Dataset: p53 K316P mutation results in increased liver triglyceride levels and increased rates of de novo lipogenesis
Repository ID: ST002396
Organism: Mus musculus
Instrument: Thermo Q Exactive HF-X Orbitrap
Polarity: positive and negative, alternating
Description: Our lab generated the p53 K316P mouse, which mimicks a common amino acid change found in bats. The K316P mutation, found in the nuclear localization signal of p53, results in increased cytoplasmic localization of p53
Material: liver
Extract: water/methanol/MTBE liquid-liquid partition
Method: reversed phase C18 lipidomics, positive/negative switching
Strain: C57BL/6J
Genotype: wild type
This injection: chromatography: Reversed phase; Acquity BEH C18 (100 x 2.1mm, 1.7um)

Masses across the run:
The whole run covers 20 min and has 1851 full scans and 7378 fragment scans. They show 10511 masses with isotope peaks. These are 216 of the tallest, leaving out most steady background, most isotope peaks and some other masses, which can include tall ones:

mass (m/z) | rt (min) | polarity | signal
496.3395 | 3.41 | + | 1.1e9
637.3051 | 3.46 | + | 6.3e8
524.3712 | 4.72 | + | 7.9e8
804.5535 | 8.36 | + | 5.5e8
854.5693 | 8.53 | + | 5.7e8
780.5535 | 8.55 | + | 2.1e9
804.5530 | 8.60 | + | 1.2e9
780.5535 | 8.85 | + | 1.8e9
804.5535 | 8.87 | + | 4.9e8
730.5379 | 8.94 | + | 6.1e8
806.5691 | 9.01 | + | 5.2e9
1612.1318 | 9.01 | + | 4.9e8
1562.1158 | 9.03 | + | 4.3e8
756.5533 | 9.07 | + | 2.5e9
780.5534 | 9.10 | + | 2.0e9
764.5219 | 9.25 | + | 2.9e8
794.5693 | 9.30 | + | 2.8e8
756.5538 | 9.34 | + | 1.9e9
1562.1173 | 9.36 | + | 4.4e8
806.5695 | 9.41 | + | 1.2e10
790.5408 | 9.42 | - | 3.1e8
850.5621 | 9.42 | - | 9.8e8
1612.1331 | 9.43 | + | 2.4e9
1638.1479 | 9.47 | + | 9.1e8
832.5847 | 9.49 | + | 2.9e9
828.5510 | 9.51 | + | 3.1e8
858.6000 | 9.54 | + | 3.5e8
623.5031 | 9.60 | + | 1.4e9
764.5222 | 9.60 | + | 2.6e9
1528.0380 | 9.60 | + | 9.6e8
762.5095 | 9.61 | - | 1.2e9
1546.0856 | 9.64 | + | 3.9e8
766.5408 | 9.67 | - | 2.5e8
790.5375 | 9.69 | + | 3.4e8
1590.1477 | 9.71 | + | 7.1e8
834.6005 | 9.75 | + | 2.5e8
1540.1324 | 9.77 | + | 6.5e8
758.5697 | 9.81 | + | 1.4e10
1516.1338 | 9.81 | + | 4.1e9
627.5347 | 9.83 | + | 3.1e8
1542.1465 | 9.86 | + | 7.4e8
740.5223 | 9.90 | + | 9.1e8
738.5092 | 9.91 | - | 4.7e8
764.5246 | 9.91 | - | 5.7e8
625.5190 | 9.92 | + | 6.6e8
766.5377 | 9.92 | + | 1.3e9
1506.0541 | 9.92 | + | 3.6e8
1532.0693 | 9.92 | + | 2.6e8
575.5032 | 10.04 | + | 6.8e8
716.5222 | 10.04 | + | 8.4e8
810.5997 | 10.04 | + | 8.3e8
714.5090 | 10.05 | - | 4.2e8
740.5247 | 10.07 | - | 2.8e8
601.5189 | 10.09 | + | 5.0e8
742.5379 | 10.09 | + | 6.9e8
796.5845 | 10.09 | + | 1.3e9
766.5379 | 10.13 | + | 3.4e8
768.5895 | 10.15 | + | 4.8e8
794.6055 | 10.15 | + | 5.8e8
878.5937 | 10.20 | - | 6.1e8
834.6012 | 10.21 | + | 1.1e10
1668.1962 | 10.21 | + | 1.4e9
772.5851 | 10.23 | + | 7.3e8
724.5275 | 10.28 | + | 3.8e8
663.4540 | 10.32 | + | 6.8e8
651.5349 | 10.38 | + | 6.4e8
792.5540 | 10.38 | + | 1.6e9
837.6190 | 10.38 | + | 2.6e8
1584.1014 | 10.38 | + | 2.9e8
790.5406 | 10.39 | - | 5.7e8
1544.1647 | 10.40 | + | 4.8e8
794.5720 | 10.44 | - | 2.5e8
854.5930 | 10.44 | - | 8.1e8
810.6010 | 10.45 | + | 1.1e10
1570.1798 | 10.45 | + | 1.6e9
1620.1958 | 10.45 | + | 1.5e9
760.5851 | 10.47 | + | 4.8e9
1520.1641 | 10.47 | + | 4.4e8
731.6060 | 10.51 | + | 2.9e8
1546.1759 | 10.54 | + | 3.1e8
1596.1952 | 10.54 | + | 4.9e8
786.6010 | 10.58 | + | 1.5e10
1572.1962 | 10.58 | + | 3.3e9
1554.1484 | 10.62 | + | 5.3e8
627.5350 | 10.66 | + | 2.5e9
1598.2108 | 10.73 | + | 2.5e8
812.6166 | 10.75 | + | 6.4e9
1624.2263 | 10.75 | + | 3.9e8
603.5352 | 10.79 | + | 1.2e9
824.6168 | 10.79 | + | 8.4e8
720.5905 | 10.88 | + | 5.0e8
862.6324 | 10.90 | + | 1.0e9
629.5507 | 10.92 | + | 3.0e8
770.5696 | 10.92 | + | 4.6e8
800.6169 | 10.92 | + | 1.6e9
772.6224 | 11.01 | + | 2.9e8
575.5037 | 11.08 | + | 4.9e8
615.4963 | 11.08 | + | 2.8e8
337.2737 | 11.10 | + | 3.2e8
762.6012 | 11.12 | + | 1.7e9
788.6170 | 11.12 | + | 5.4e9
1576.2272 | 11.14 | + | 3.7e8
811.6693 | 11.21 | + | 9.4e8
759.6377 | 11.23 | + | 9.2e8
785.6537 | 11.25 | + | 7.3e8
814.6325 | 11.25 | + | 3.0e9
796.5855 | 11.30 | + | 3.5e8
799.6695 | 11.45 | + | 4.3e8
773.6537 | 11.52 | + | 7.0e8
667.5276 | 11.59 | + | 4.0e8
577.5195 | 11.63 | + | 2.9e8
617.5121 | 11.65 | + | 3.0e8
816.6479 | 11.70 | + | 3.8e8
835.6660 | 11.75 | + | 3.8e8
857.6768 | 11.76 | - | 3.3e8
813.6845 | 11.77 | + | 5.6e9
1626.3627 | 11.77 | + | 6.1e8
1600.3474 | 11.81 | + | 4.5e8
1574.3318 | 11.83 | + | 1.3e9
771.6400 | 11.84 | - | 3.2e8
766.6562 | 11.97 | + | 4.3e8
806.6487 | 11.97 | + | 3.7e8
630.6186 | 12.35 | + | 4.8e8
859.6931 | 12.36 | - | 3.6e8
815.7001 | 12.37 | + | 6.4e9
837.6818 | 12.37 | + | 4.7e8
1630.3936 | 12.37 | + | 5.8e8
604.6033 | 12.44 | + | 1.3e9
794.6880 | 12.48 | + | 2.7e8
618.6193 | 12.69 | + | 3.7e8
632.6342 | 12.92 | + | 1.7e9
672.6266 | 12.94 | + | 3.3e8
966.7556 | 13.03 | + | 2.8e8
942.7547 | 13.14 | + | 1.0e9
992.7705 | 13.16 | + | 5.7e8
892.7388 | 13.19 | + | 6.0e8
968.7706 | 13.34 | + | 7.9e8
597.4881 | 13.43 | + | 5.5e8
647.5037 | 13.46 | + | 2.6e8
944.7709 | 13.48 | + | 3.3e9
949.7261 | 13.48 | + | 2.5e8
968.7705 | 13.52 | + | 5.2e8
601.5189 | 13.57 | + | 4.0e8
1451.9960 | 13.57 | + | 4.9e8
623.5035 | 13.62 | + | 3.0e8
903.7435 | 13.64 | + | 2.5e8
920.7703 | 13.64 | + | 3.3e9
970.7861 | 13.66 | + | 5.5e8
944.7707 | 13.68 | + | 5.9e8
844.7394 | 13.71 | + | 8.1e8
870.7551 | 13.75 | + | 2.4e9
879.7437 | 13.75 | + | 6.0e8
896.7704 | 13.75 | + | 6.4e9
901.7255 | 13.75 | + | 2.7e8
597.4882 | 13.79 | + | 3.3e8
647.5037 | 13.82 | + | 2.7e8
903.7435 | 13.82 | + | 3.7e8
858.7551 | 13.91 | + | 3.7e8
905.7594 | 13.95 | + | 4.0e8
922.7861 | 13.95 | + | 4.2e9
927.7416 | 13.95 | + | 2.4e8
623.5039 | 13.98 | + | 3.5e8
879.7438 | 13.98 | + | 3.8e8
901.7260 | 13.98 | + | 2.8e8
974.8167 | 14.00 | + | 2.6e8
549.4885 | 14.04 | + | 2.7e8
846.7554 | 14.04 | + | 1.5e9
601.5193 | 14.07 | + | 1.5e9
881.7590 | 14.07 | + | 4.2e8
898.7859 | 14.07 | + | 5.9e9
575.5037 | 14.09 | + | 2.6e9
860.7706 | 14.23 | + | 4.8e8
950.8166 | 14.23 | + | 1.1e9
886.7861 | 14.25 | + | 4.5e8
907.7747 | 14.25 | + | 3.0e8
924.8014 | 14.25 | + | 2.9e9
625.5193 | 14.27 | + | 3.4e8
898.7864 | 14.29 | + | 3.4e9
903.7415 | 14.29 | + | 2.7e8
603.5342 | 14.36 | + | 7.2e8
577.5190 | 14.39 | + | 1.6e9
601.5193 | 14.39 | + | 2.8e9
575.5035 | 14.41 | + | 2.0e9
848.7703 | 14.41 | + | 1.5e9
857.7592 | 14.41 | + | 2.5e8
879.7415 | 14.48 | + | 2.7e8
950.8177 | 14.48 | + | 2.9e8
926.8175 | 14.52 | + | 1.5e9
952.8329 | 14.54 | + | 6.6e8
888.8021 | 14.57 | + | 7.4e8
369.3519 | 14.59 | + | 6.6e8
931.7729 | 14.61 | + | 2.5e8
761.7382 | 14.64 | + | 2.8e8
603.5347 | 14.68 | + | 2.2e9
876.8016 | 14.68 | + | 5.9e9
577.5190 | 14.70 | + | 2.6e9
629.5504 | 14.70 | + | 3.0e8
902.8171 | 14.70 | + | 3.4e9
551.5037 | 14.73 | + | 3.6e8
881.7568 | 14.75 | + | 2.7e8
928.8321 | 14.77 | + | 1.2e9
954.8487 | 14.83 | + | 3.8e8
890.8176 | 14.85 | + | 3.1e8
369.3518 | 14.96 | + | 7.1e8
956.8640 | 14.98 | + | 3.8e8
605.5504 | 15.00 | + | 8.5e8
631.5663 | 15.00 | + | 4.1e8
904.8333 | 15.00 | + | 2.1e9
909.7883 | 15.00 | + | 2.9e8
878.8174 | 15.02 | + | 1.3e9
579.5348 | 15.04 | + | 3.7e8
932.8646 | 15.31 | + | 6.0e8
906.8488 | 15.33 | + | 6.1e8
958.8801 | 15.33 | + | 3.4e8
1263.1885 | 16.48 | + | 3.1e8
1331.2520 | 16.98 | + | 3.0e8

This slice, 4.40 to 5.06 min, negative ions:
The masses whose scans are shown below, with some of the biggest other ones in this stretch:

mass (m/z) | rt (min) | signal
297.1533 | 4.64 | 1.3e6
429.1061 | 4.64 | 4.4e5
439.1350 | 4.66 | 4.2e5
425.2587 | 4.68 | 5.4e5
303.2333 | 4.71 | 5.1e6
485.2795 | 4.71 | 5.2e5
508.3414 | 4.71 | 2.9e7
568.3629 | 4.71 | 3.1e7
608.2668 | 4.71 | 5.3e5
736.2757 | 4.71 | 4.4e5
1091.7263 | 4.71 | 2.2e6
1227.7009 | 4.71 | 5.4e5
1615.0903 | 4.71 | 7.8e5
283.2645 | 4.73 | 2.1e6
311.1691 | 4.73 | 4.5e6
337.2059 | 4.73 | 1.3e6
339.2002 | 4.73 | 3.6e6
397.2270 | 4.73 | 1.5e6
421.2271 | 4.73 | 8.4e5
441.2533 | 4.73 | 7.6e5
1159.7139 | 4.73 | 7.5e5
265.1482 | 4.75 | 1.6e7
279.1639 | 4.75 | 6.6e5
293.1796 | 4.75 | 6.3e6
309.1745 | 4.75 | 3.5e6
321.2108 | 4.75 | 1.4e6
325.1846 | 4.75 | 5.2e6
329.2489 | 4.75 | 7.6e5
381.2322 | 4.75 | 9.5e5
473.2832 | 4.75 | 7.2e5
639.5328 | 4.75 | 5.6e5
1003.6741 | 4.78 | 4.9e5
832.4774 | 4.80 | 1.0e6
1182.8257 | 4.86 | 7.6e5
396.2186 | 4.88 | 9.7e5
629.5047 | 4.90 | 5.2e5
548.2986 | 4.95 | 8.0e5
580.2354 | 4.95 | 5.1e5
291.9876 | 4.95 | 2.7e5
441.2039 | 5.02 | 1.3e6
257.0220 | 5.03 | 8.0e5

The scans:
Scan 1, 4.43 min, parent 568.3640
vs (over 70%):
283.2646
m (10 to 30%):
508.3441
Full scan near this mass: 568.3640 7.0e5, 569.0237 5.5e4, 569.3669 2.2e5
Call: Lipid LPC 18:0 (C26H54NO7P, [M+HCOO]-); chains and positions are not fixed. (p = 0.91).
Assigned peaks:
  m/z 283.2646 C18H35O2-
  m/z 508.3441 C25H51NO7P-

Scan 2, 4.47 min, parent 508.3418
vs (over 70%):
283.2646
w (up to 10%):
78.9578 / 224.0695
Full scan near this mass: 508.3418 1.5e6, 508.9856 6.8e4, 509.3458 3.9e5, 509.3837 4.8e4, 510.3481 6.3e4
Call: The ion is C25H51NO7P-. (p = 1.00). Class: Glycerophospholipids.
Assigned peaks:
  m/z 224.0695 C7H15NO5P-
  m/z 283.2646 C18H35O2-

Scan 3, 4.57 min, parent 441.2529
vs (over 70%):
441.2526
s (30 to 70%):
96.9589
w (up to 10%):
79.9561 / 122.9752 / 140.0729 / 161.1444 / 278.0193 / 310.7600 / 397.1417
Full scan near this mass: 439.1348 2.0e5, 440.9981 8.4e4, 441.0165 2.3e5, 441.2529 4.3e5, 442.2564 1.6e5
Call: Tentative composition C20H41O8S-. Another ion of the same compound would help confirm this.

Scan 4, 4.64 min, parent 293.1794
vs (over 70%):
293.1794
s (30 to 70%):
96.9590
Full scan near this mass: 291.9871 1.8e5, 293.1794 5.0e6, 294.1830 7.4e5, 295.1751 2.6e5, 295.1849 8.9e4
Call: The ion is C14H29O4S-. This scan alone may not settle the call.

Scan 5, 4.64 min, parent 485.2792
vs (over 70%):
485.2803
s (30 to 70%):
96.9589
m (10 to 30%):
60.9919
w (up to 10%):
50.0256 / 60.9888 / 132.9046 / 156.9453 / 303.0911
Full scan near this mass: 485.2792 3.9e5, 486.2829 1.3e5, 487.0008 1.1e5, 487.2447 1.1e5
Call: Tentative composition C22H45O9S-.

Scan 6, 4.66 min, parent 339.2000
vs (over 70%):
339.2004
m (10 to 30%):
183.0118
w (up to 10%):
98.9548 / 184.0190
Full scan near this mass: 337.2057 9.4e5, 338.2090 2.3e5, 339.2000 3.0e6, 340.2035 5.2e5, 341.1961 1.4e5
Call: Tentative composition C19H31O3S-.

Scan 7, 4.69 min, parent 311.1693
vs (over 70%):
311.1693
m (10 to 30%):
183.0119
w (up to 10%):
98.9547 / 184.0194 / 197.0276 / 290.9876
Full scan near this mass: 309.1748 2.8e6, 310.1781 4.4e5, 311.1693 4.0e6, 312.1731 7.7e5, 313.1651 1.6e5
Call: C17H27O3S-; most likely C17H28O3S as [M-H]-. No structure assigned. (p = 0.95). Class: Benzene and substituted derivatives.
Chance of each structure for C17H28O3S [M-H]-:
  7% C11-LAS, CCCCCCC(CCCC)c1ccc(S(=O)(=O)O)cc1
  6% 4-undecan-2-ylbenzenesulfonic acid, CCCCCCCCCC(C)c1ccc(S(=O)(=O)O)cc1
  6% 4-undecan-3-ylbenzenesulfonic acid, CCCCCCCCC(CC)c1ccc(S(=O)(=O)O)cc1
  81% something else
Assigned peaks:
  m/z 183.0119 C8H7O3S-
  m/z 197.0276 C9H9O3S-
  m/z 311.1693 C17H27O3S- (precursor)

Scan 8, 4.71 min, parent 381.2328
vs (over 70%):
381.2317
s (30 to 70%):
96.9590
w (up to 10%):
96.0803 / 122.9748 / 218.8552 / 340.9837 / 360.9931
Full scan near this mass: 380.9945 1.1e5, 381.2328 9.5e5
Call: C18H37O6S-; most likely C18H38O6S as [M-H]-. No structure assigned.

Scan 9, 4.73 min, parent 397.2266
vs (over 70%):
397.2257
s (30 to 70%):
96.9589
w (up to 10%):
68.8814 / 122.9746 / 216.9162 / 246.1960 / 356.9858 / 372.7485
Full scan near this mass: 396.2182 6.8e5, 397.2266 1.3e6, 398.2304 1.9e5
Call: Tentative composition C18H37O7S-.

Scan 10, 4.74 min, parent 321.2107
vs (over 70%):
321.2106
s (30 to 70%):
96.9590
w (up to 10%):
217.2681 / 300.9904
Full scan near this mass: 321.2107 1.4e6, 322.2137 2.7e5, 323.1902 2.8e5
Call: C16H33O4S-; most likely C16H34O4S as [M-H]-. No structure assigned.

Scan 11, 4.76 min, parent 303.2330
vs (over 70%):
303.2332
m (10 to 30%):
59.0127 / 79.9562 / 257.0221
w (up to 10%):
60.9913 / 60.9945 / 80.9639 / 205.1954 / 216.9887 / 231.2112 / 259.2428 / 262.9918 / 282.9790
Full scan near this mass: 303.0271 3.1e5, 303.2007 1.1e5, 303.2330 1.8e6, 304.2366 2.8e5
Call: The ion is C20H31O2-.

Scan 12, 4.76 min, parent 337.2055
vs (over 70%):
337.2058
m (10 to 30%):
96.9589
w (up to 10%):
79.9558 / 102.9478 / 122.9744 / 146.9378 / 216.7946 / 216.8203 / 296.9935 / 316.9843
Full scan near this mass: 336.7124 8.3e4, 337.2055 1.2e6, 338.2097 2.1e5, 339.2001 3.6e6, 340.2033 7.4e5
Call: C16H33O5S-; most likely C16H34O5S as [M-H]-. No structure assigned.

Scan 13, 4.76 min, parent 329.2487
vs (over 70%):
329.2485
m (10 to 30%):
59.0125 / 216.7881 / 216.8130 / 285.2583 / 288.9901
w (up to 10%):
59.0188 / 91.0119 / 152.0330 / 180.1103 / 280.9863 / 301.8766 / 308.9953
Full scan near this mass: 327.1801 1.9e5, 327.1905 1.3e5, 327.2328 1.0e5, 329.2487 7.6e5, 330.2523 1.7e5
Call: Tentative composition C22H33O2-.

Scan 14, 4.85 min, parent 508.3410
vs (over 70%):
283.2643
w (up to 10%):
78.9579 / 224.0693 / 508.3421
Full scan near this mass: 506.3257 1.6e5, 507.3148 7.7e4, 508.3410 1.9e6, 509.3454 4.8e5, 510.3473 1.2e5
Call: C25H51NO7P-; most likely C25H52NO7P as [M-H]-. No structure assigned. (p = 0.99). Class: Glycerophospholipids.
Chance of each structure for C25H52NO7P [M-H]-:
  47% CCCCCCCCCCCCCCCCCC(=O)OCC(O)COP(=O)(O)OCCN(C)C
  53% something else
Assigned peaks:
  m/z 224.0693 C7H15NO5P-
  m/z 283.2643 C18H35O2-
  m/z 508.3421 C25H51NO7P- (precursor)

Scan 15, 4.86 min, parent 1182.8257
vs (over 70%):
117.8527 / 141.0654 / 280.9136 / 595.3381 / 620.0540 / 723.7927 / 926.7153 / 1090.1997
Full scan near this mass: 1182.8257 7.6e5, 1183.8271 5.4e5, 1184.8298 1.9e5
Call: Tentative composition C62H108N11O11-. Another ion of the same compound would help confirm this. Much of the strong signal is not assigned to this ion.

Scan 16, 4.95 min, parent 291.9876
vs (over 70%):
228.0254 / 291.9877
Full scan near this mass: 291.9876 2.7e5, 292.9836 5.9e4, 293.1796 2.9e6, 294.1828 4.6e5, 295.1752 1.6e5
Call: C8H4F6NO2S-; most likely C8H5F6NO2S as [M-H]-. No structure assigned. (p = 0.73).
Chance of each structure for C8H5F6NO2S [M-H]-:
  9% 3,5-bis(trifluoromethyl)benzenesulfonamide, NS(=O)(=O)c1cc(C(F)(F)F)cc(C(F)(F)F)c1
  5% 1-(sulfinoamino)-3,5-bis(trifluoromethyl)benzene, O=S(O)Nc1cc(C(F)(F)F)cc(C(F)(F)F)c1
  86% something else
Assigned peaks:
  m/z 228.0254 C8H4F6N-
  m/z 291.9877 C8H4F6NO2S- (precursor)

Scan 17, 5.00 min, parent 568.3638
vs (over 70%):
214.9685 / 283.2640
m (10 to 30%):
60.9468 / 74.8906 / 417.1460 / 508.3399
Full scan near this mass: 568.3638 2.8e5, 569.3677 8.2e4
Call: LPC 18:0, C26H54NO7P, [M+HCOO]-; lysophosphatidylcholine by its class-specific fragments.
Assigned peaks:
  m/z 283.2640 C18H35O2-

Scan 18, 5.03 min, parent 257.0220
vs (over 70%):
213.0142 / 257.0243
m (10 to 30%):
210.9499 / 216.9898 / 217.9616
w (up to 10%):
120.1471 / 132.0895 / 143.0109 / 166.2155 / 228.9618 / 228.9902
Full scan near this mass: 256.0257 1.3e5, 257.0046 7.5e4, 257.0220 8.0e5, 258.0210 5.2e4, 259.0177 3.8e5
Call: Likely nickel adduct ion: NiC6H16N2O3Cl-. (p = 0.73)

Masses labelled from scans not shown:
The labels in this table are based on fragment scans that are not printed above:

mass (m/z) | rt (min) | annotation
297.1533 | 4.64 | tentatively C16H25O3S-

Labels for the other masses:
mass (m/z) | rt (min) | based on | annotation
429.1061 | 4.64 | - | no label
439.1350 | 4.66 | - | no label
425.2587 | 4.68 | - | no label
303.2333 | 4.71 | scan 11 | probably C20H31O2-
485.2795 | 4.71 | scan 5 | tentatively C22H45O9S-
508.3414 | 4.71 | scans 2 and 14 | probably C25H52NO7P [M-H]-
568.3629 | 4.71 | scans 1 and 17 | LPC 18:0, C26H54NO7P [M+HCOO]-
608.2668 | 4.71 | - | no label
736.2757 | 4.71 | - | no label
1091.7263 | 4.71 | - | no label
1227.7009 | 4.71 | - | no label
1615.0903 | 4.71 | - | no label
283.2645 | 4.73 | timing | probably an in-source fragment of the molecule that gives 568.3629 (LPC 18:0)
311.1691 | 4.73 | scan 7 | probably C17H28O3S [M-H]-
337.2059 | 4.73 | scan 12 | probably C16H34O5S [M-H]-
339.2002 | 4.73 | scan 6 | tentatively C19H31O3S-
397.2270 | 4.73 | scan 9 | tentatively C18H37O7S-
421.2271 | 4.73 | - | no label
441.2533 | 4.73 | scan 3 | tentatively C20H41O8S-
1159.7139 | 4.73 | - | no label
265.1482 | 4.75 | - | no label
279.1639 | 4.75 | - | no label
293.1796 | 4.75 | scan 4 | probably C14H29O4S-
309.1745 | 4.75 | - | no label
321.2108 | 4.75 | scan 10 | probably C16H34O4S [M-H]-
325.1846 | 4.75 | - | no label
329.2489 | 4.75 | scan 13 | tentatively C22H33O2-
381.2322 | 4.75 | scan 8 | probably C18H38O6S [M-H]-
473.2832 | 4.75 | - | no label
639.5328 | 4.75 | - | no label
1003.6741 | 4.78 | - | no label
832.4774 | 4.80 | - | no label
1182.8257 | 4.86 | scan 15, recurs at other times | tentatively C62H108N11O11- (the spectrum may be mixed) (perhaps background, or a peak's tail)
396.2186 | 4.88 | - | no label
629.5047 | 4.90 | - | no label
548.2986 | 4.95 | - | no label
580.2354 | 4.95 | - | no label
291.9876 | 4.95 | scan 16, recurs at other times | probably C8H5F6NO2S [M-H]- (perhaps background, or a peak's tail)
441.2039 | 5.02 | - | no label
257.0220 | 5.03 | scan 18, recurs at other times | probably a nickel adduct ion (perhaps background, or a peak's tail)

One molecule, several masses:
- At 4.71 min, 2 masses probably come from one molecule, LPC 18:0 (C26H54NO7P): 568.3629 [M+HCOO]- and 283.2645 fragment.